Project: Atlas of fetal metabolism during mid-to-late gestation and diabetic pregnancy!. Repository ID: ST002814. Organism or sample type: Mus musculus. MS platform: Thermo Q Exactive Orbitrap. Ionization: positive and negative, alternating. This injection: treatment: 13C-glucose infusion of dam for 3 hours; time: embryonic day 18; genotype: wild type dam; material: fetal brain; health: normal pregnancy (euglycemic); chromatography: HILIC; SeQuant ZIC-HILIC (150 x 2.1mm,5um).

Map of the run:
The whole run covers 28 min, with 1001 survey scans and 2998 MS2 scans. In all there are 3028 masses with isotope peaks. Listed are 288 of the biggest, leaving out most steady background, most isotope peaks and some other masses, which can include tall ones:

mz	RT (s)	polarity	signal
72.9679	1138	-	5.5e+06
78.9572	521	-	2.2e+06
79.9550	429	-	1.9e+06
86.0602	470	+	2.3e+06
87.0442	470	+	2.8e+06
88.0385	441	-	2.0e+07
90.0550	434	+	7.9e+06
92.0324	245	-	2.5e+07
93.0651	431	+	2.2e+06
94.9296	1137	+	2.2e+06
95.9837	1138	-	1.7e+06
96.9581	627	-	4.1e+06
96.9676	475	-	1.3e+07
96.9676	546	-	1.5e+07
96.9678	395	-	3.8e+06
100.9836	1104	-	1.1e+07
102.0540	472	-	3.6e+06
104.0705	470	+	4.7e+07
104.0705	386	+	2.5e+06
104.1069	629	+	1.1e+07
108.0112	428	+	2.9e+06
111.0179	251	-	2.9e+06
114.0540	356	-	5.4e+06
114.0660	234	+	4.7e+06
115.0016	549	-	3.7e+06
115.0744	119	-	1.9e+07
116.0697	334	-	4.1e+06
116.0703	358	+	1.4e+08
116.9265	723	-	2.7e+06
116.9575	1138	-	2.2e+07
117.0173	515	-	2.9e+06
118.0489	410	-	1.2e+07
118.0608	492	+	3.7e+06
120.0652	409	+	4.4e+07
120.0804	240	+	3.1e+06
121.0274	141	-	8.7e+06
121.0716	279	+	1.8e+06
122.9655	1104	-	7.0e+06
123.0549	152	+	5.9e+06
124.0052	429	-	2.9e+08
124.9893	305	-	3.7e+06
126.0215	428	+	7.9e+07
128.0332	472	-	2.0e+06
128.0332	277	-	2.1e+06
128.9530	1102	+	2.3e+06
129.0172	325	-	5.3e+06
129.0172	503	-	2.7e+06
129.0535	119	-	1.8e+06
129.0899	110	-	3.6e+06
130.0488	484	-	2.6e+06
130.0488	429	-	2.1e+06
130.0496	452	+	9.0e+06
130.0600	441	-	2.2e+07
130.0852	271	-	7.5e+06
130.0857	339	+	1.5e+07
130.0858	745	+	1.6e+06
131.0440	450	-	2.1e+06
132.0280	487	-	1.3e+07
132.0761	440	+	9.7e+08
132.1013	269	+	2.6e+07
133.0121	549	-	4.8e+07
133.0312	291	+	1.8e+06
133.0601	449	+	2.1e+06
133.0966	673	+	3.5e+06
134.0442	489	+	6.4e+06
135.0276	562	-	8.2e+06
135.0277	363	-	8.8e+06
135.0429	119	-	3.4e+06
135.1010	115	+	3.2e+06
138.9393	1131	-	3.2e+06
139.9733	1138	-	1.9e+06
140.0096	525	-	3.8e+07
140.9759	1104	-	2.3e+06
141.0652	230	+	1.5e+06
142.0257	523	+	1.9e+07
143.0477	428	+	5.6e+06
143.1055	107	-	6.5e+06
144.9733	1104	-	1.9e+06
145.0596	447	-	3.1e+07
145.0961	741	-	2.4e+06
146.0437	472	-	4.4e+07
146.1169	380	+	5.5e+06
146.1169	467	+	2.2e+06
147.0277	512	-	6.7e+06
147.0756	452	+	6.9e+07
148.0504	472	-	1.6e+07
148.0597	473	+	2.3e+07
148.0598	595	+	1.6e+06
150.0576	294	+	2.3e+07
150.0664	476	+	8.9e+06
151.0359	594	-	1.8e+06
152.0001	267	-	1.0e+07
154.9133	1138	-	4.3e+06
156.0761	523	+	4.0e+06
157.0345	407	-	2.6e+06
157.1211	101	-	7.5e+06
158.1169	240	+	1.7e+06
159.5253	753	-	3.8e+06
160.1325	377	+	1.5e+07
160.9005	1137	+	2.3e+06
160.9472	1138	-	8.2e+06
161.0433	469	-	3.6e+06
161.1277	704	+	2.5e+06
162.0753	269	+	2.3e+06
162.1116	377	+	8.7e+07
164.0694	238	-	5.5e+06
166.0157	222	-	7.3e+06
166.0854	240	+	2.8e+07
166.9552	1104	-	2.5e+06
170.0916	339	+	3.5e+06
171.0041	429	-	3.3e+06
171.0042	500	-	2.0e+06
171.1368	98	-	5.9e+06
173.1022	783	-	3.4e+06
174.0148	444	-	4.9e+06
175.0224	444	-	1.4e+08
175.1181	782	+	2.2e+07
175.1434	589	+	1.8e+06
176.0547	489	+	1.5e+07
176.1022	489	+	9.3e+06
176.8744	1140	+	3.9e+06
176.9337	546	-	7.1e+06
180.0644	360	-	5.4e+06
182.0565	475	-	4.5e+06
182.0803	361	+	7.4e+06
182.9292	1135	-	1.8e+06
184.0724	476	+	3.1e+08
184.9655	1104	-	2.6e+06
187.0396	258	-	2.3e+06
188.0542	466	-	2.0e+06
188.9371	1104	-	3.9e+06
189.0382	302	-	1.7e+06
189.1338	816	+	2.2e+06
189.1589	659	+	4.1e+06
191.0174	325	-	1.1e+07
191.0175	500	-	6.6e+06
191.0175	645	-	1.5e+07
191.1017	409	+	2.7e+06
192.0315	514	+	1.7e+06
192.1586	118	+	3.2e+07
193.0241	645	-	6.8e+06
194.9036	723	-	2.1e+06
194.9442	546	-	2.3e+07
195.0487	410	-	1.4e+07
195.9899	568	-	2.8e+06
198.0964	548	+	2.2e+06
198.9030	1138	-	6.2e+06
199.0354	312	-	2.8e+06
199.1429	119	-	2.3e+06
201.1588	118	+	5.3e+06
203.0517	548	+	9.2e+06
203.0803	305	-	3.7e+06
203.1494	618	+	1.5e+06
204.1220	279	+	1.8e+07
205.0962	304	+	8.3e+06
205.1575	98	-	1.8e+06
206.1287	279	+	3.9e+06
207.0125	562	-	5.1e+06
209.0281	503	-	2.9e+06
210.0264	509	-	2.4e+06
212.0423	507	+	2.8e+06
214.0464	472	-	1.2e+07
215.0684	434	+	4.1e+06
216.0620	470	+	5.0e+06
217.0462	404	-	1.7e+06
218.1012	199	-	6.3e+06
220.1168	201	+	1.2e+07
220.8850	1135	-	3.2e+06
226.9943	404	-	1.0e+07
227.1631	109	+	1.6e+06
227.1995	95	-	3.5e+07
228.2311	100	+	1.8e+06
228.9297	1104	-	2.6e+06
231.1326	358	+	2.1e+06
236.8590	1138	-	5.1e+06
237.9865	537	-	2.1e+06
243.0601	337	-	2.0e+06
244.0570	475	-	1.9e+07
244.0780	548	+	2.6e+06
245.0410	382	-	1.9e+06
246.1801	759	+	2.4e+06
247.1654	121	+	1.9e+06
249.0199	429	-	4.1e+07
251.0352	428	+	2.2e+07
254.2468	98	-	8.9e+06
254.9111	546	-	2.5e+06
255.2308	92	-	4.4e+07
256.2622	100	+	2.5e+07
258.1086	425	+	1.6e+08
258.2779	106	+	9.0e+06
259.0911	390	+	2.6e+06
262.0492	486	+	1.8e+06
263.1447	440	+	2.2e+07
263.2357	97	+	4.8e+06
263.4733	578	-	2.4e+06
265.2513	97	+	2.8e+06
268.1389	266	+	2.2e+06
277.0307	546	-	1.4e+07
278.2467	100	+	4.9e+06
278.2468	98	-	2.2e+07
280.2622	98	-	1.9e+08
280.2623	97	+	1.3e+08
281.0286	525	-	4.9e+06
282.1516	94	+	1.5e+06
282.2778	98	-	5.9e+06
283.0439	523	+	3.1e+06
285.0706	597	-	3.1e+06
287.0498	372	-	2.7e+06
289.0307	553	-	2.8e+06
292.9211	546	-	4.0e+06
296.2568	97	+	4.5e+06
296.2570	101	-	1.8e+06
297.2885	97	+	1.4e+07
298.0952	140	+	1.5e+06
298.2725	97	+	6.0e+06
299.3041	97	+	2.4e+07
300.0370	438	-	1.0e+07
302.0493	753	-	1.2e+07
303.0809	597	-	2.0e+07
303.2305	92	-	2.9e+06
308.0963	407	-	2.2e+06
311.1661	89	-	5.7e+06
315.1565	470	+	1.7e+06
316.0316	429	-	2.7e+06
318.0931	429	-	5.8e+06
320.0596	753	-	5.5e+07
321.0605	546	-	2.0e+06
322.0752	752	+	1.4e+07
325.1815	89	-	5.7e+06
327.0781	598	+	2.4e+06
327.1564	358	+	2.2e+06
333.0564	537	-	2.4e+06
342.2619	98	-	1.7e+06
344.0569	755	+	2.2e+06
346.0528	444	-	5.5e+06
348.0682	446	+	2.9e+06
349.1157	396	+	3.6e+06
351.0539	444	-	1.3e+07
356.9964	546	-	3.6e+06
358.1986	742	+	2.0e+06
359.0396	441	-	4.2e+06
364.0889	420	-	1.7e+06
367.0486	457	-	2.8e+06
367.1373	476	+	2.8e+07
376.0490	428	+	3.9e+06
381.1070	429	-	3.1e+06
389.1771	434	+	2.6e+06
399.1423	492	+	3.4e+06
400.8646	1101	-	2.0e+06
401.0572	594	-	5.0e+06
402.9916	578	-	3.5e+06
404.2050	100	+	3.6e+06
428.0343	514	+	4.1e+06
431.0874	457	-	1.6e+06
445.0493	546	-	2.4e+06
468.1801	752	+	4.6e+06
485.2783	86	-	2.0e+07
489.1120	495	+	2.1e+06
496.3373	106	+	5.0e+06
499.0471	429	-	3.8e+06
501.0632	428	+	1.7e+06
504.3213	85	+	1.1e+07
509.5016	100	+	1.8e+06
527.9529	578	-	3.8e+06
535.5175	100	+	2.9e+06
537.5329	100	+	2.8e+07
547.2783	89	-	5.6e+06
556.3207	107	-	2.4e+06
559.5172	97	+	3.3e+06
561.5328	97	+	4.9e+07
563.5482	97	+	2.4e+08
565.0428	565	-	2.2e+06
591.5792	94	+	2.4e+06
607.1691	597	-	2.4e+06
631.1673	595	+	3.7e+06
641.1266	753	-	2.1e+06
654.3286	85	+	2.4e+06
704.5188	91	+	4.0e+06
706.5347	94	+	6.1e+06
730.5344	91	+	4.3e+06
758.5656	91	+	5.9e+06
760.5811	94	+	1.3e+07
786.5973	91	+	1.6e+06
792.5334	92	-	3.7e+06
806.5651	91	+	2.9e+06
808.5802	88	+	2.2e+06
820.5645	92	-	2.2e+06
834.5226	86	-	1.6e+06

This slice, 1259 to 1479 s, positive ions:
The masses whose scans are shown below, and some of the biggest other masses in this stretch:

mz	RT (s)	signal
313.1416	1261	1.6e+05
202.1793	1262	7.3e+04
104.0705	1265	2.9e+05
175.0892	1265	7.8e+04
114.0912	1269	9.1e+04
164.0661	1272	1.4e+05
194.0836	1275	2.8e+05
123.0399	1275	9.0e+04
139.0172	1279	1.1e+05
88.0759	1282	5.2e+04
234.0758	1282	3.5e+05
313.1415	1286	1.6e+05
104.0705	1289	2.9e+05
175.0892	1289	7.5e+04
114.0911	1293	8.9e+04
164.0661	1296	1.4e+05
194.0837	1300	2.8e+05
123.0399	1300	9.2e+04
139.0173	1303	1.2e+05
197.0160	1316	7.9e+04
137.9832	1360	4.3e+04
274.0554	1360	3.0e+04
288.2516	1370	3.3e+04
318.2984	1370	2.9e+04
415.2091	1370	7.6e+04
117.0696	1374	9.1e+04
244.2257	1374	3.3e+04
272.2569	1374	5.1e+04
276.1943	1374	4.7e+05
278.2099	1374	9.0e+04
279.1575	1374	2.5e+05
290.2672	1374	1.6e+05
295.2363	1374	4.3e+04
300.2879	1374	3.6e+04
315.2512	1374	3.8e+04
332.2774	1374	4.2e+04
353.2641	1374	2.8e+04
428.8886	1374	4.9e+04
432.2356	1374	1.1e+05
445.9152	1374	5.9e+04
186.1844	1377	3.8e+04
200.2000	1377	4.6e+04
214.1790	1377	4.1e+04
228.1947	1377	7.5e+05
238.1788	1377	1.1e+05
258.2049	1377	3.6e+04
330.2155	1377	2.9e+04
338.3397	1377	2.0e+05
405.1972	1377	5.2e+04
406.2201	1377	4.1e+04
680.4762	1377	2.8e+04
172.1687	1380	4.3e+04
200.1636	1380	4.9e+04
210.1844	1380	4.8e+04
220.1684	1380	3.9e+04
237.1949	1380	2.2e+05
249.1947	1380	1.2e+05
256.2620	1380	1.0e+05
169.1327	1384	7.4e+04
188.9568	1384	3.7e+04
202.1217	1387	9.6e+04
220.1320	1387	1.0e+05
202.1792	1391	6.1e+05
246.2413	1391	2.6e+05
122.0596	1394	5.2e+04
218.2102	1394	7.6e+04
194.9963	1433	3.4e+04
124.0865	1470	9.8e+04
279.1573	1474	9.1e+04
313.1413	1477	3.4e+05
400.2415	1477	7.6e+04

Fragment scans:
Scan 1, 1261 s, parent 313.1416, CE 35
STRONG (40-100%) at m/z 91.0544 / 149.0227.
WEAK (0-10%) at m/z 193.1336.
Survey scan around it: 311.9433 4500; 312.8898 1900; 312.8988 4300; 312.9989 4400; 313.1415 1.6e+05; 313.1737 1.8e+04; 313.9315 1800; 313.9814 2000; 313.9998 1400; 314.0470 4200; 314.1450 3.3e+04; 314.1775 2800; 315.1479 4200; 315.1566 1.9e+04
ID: Likely Benzyl butyl phthalate, CCCCOC(=O)c1ccccc1C(=O)OCc1ccccc1 or a close isomer (C19H20O4, [M+H]+). Likely class: Benzene and substituted derivatives.
Peak formulas, by exact mass: 149.0227 C8H5O3+ loss of C11H16O; 91.0544 C7H7+

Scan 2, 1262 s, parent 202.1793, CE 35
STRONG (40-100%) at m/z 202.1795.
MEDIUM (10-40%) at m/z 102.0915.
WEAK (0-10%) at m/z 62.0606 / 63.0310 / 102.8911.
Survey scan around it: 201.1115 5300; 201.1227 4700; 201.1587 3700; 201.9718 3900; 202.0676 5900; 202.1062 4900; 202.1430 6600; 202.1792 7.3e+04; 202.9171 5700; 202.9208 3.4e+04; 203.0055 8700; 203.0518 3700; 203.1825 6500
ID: Likely 4-Hydroxy-1-(2-hydroxyethyl)-2,2,6,6-tetramethylpiperidine, CC1(C)CC(O)CC(C)(C)N1CCO (C11H23NO2, [M+H]+).
Peak formulas, by exact mass: 202.1795 C11H24NO2+ (precursor); 102.0915 C5H12NO+ loss of C6H12O; 62.0606 C2H8NO+ loss of C9H16O
Possible structures for C11H23NO2 [M+H]+ (probability): 0.77 4-Hydroxy-1-(2-hydroxyethyl)-2,2,6,6-tetramethylpiperidine, CC1(C)CC(O)CC(C)(C)N1CCO; 0.03 1-(methoxymethyl)-2,2,6,6-tetramethylpiperidin-4-ol, COCN1C(C)(C)CC(O)CC1(C)C; 0.20 none of these

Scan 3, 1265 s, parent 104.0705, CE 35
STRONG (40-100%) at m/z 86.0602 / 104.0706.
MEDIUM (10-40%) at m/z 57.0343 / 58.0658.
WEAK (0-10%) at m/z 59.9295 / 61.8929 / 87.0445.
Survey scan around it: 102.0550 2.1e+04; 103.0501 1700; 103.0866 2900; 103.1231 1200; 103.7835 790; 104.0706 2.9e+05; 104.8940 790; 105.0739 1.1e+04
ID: [M+H]+ of C4H9NO2; best candidate, uncertain: 3-aminoisobutanoic acid, CC(CN)C(=O)O.
Peak formulas, by exact mass: 104.0706 C4H10NO2+ (precursor); 87.0445 C4H7O2+ loss of NH3; 86.0602 C4H8NO+ loss of H2O; 58.0658 C3H8N+ loss of CH2O2; 57.0343 C3H5O+ loss of CH5NO
Possible structures for C4H9NO2 [M+H]+ (probability): 0.62 3-aminoisobutanoic acid, CC(CN)C(=O)O; 0.38 none of these

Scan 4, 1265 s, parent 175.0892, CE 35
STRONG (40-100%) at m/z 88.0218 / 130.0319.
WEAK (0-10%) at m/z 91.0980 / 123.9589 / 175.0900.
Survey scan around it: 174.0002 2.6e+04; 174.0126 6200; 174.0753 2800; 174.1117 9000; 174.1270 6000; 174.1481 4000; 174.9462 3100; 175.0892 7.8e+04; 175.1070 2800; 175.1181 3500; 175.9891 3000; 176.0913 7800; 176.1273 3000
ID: Tentative composition C7H15N2OS+.
Peak formulas, by exact mass: 175.0900 C7H15N2OS+ (precursor); 130.0319 C5H8NOS+ loss of C2H7N; 88.0218 C3H6NS+ loss of C4H9NO

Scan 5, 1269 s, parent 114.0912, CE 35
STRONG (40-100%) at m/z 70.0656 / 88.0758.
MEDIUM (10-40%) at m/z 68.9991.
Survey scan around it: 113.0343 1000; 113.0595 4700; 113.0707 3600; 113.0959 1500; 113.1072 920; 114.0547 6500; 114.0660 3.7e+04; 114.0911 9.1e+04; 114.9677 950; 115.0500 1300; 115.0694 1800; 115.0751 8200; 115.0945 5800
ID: The ion is C6H12NO+.
Peak formulas, by exact mass: 88.0758 C4H10NO+ loss of C2H2; 70.0656 C4H8N+ loss of C2H4O
Possible structures for C6H11NO [M+H]+ (probability): 0.14 2,4,5-trimethyl-2,5-dihydro-1,3-oxazole, CC1=NC(C)OC1C; 0.86 none of these

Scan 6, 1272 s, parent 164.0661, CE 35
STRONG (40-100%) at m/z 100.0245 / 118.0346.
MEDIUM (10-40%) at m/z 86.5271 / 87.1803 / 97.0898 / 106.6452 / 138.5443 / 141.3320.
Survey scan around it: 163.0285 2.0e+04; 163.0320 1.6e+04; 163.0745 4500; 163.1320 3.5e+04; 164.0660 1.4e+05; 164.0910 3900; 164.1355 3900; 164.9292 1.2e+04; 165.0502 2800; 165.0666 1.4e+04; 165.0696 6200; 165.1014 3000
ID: Reads as magnesium adduct ion (MgC6H10N3O+). A better scan would help confirm this.

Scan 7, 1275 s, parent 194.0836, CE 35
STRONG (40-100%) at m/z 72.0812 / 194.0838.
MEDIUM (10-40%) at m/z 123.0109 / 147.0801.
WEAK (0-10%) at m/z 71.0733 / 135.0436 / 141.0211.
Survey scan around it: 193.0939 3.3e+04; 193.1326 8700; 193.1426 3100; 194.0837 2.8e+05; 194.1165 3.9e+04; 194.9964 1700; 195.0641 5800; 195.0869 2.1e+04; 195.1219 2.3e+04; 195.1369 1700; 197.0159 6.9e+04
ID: Tentative composition C7H16NO3S+.
Peak formulas, by exact mass: 194.0838 C7H16NO3S+ (precursor); 123.0109 C3H7O3S+ loss of C4H9N; 72.0812 C4H10N+ loss of C3H6O3S

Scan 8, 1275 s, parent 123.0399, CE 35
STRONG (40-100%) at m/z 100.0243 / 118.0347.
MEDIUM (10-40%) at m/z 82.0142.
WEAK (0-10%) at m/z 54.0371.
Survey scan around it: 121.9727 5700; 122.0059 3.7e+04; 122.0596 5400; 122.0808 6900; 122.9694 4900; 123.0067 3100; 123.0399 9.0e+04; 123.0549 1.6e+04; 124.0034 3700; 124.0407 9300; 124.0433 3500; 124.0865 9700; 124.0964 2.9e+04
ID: Reads as magnesium adduct ion (MgC4H7N2O+).

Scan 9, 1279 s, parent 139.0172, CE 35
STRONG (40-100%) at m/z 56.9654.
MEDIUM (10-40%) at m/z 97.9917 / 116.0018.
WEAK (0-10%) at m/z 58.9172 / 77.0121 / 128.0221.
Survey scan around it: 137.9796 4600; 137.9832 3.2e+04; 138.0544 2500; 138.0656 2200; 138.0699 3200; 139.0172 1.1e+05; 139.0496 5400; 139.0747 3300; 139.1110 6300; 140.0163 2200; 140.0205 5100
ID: Reads as calcium adduct ion (CaC4H7N2O+). A better scan would help confirm this.

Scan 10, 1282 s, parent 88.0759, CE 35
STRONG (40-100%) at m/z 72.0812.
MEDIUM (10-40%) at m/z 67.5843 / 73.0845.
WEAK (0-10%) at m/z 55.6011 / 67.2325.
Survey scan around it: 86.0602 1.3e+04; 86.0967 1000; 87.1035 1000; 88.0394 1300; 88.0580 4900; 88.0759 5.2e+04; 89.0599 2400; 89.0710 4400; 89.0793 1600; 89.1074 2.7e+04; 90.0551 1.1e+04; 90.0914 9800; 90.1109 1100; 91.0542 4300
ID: The ion is C4H10NO+.

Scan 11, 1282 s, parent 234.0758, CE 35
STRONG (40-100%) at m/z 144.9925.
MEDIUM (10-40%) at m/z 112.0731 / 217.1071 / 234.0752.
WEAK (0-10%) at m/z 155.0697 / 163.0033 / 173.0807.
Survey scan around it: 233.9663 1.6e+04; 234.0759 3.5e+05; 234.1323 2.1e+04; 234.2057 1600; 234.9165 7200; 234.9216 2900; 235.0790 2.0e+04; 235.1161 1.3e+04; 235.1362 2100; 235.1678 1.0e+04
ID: [M+Na]+ of C7H17NO4S; best candidate, uncertain: C[N+](C)(CCO)CCCS(=O)(=O)[O-].
Peak formulas, by exact mass: 234.0752 C7H17NNaO4S+ (precursor); 163.0033 C3H8NaO4S+ loss of C4H9N; 144.9925 C3H6NaO3S+ loss of C4H11NO; 112.0731 C4H11NNaO+ loss of C3H6O3S
Possible structures for C7H17NO4S [M+Na]+ (probability): 0.59 C[N+](C)(CCO)CCCS(=O)(=O)[O-]; 0.41 none of these

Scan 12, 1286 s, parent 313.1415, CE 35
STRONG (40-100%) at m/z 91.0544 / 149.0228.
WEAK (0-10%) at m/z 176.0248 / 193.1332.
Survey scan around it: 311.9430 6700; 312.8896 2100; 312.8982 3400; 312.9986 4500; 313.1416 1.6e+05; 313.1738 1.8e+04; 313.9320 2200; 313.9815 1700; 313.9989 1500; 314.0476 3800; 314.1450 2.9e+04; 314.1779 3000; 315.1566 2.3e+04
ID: Likely Benzyl butyl phthalate, CCCCOC(=O)c1ccccc1C(=O)OCc1ccccc1 or a close isomer (C19H20O4, [M+H]+). Likely class: Benzene and substituted derivatives.
Peak formulas, by exact mass: 149.0228 C8H5O3+ loss of C11H16O; 91.0544 C7H7+

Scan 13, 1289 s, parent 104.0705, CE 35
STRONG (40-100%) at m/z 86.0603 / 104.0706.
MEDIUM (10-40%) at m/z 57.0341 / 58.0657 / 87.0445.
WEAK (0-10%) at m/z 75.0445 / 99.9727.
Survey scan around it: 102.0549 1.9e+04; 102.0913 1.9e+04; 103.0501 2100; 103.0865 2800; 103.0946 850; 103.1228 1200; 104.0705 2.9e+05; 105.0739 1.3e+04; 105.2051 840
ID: [M+H]+ of C4H9NO2; best candidate, uncertain: 3-aminoisobutanoic acid, CC(CN)C(=O)O.
Peak formulas, by exact mass: 104.0706 C4H10NO2+ (precursor); 87.0445 C4H7O2+ loss of NH3; 86.0603 C4H8NO+ loss of H2O; 75.0445 C3H7O2+ loss of CH3N; 58.0657 C3H8N+ loss of CH2O2; 57.0341 C3H5O+ loss of CH5NO
Possible structures for C4H9NO2 [M+H]+ (probability): 0.62 3-aminoisobutanoic acid, CC(CN)C(=O)O; 0.38 none of these

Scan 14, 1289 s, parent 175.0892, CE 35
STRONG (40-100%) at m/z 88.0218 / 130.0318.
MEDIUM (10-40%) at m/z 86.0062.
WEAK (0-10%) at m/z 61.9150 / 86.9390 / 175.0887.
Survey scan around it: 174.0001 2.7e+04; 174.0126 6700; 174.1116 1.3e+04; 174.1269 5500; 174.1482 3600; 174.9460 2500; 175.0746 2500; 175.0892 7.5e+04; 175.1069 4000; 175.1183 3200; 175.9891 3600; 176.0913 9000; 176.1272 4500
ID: [M+H]+ of C7H14N2OS; best candidate, uncertain: N,N-dimethylmorpholine-4-carbothioamide, CN(C)C(=S)N1CCOCC1.
Peak formulas, by exact mass: 175.0887 C7H15N2OS+ (precursor); 130.0318 C5H8NOS+ loss of C2H7N; 88.0218 C3H6NS+ loss of C4H9NO; 86.0062 C3H4NS+ loss of C4H11NO
Possible structures for C7H14N2OS [M+H]+ (probability): 0.59 N,N-dimethylmorpholine-4-carbothioamide, CN(C)C(=S)N1CCOCC1; 0.41 none of these

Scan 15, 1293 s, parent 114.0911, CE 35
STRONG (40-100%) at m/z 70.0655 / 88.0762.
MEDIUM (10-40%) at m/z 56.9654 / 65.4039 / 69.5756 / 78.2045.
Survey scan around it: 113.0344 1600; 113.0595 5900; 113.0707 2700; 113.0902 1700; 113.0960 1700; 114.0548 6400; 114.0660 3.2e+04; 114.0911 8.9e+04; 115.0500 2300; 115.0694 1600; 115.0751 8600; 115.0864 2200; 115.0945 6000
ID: The ion is C6H12NO+.
Peak formulas, by exact mass: 88.0762 C4H10NO+ loss of C2H2; 70.0655 C4H8N+ loss of C2H4O

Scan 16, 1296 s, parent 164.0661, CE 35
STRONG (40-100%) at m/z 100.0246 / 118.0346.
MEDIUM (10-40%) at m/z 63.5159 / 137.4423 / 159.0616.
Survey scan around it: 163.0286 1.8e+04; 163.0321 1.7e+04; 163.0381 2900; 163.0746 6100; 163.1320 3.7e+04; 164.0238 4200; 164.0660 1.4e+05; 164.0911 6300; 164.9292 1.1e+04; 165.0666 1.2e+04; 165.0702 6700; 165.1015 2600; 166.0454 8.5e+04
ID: Reads as magnesium adduct ion (MgC6H10N3O+).

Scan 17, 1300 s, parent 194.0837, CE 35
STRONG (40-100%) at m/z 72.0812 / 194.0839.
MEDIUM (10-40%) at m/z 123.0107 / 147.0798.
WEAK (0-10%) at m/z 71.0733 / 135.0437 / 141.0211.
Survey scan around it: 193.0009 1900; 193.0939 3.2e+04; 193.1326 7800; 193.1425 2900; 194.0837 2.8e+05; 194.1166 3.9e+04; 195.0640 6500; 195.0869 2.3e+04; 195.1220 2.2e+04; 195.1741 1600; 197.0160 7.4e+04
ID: Tentative composition C7H16NO3S+.
Peak formulas, by exact mass: 194.0839 C7H16NO3S+ (precursor); 123.0107 C3H7O3S+ loss of C4H9N; 72.0812 C4H10N+ loss of C3H6O3S

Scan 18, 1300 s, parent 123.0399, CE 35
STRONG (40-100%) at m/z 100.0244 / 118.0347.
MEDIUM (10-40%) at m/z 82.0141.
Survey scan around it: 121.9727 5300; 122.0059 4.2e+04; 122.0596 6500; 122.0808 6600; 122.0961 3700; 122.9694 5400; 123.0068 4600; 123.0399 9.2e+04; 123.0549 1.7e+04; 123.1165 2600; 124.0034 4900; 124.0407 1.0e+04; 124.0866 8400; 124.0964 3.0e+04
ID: Reads as magnesium adduct ion (MgC4H7N2O+).

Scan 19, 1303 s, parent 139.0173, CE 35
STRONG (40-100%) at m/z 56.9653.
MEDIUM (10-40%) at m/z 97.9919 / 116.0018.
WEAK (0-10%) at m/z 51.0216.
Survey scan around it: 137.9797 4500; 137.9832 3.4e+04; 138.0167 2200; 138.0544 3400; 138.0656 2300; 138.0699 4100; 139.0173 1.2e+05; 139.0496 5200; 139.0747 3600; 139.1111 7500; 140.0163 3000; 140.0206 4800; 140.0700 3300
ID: Reads as calcium adduct ion (CaC4H7N2O+). A better scan would help confirm this.

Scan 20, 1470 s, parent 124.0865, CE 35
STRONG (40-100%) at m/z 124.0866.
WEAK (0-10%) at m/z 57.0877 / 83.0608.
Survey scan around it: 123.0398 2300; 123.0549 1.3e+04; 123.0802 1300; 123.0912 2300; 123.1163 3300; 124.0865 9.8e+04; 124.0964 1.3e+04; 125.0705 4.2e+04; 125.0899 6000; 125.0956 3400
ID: The ion is C6H10N3+. Likely class: Diazines. A better scan would help confirm this.
Peak formulas, by exact mass: 124.0866 C6H10N3+ (precursor); 83.0608 C4H7N2+ loss of C2H3N

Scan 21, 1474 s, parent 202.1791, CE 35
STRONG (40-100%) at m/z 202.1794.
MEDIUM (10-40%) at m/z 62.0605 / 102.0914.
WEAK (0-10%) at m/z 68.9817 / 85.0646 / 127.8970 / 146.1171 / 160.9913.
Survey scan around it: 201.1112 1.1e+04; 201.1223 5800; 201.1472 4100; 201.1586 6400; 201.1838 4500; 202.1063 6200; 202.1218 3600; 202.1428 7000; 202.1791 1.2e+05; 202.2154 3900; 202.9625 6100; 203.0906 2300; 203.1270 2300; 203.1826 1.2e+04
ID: Likely 4-Hydroxy-1-(2-hydroxyethyl)-2,2,6,6-tetramethylpiperidine, CC1(C)CC(O)CC(C)(C)N1CCO (C11H23NO2, [M+H]+).
Peak formulas, by exact mass: 202.1794 C11H24NO2+ (precursor); 146.1171 C7H16NO2+ loss of C4H8; 102.0914 C5H12NO+ loss of C6H12O; 85.0646 C5H9O+ loss of C6H15NO; 62.0605 C2H8NO+ loss of C9H16O
Possible structures for C11H23NO2 [M+H]+ (probability): 0.77 4-Hydroxy-1-(2-hydroxyethyl)-2,2,6,6-tetramethylpiperidine, CC1(C)CC(O)CC(C)(C)N1CCO; 0.04 1-(2-hydroxyethyl)-2,2,5,6-tetramethylpiperidin-4-ol, CC1C(O)CC(C)(C)N(CCO)C1C; 0.04 1-(2-hydroxyethyl)-2,2,5,5-tetramethylpiperidin-4-ol, CC1(C)CN(CCO)C(C)(C)CC1O; 0.15 none of these

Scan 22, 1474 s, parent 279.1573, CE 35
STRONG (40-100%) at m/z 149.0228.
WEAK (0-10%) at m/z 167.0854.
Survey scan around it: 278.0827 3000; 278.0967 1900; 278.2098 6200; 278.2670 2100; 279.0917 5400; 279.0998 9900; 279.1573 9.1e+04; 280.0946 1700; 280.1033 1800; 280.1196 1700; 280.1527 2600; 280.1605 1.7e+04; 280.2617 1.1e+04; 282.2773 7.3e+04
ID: [M+H]+ of C16H22O4; a weak lead is Dibutyl phthalate, CCCCOC(=O)c1ccccc1C(=O)OCCCC or something close to it.
Peak formulas, by exact mass: 149.0228 C8H5O3+ loss of C8H18O

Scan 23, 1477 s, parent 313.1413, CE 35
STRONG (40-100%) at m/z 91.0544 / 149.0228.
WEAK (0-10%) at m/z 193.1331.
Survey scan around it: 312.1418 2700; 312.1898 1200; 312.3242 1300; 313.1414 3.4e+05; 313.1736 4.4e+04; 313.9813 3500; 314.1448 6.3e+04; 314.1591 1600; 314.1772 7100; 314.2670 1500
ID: Likely Benzyl butyl phthalate, CCCCOC(=O)c1ccccc1C(=O)OCc1ccccc1 or a close isomer (C19H20O4, [M+H]+). Likely class: Benzene and substituted derivatives.
Peak formulas, by exact mass: 149.0228 C8H5O3+ loss of C11H16O; 91.0544 C7H7+

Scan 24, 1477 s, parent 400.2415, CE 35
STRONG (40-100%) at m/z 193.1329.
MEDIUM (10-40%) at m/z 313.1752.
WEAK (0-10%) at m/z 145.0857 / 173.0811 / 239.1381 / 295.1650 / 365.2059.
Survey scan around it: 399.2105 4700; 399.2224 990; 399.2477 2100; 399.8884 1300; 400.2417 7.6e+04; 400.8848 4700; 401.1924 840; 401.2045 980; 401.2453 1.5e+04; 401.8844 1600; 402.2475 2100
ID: Candidate ion formulas, none certain: C19H34N3O6+ 0.81. If right, neutral C19H33N3O6, [M+H]+. If C19H34N3O6+: fragments: 365.2059 C19H29N2O5+, 313.1752 C15H25N2O5+, 295.1650 C15H23N2O4+, 239.1381 C12H19N2O3+, 193.1329 C11H17N2O+, 173.0811 C8H13O4+, 145.0857 C7H13O3+.

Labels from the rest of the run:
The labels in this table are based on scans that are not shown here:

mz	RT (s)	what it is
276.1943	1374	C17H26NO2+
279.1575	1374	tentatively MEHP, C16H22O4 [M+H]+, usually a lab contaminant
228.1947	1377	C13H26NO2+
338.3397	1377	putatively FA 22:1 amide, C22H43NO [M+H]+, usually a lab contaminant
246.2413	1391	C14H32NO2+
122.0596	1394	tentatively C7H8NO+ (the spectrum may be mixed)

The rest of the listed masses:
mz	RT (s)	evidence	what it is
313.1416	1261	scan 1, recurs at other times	likely Benzyl butyl phthalate or an isomer, C19H20O4 [M+H]+, usually a lab contaminant (perhaps background, or a peak's tail)
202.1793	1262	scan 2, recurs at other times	likely 4-Hydroxy-1-(2-hydroxyethyl)-2,2,6,6-tetramethylpiperidine, C11H23NO2 [M+H]+, usually a lab contaminant (perhaps background, or a peak's tail)
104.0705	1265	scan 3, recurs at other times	tentatively 3-aminoisobutanoic acid, C4H9NO2 [M+H]+ (perhaps background, or a peak's tail)
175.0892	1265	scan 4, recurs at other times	tentatively C7H15N2OS+ (perhaps background, or a peak's tail)
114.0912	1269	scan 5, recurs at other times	C6H12NO+ (perhaps background, or a peak's tail)
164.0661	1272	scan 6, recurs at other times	probably a magnesium adduct ion (perhaps background, or a peak's tail)
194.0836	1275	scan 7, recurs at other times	tentatively C7H16NO3S+ (perhaps background, or a peak's tail)
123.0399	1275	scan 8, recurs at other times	probably a magnesium adduct ion (perhaps background, or a peak's tail)
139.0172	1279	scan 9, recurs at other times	probably a calcium adduct ion (perhaps background, or a peak's tail)
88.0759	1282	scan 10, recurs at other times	probably C4H10NO+ (perhaps background, or a peak's tail)
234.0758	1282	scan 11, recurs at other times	tentatively C[N+](C)(CCO)CCCS(=O)(=O)[O-], C7H17NO4S [M+Na]+, usually a lab contaminant (perhaps background, or a peak's tail)
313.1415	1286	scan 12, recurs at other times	likely Benzyl butyl phthalate or an isomer, C19H20O4 [M+H]+, usually a lab contaminant (perhaps background, or a peak's tail)
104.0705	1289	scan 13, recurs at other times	tentatively 3-aminoisobutanoic acid, C4H9NO2 [M+H]+ (perhaps background, or a peak's tail)
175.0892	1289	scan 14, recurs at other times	tentatively N,N-dimethylmorpholine-4-carbothioamide, C7H14N2OS [M+H]+ (perhaps background, or a peak's tail)
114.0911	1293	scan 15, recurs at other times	C6H12NO+ (perhaps background, or a peak's tail)
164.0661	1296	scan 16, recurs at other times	probably a magnesium adduct ion (perhaps background, or a peak's tail)
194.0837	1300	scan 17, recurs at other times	tentatively C7H16NO3S+ (perhaps background, or a peak's tail)
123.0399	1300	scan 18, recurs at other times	probably a magnesium adduct ion (perhaps background, or a peak's tail)
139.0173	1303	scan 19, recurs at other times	probably a calcium adduct ion (perhaps background, or a peak's tail)
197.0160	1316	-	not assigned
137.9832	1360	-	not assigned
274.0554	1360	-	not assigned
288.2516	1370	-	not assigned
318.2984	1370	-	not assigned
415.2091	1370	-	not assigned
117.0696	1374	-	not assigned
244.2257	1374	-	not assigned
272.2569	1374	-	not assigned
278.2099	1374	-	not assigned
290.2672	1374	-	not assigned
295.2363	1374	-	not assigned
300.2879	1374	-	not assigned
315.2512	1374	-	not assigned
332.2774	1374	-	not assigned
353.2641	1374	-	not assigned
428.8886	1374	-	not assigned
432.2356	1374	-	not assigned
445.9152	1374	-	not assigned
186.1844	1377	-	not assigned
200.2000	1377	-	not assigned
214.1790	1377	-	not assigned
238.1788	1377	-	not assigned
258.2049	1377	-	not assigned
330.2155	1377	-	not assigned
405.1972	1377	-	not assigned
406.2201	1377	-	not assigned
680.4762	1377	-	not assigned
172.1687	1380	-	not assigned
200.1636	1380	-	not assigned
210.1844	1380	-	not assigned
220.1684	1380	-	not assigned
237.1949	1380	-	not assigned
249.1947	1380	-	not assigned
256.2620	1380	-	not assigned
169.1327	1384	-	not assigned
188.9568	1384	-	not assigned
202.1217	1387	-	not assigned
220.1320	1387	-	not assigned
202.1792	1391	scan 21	likely 4-Hydroxy-1-(2-hydroxyethyl)-2,2,6,6-tetramethylpiperidine, C11H23NO2 [M+H]+, usually a lab contaminant
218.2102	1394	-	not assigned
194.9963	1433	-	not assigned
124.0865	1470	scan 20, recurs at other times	probably C6H10N3+ (perhaps background, or a peak's tail)
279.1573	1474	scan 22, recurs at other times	tentatively Dibutyl phthalate or an isomer, C16H22O4 [M+H]+, usually a lab contaminant (perhaps background, or a peak's tail)
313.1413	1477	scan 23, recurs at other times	likely Benzyl butyl phthalate or an isomer, C19H20O4 [M+H]+, usually a lab contaminant (perhaps background, or a peak's tail)
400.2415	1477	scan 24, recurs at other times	not assigned (perhaps background, or a peak's tail)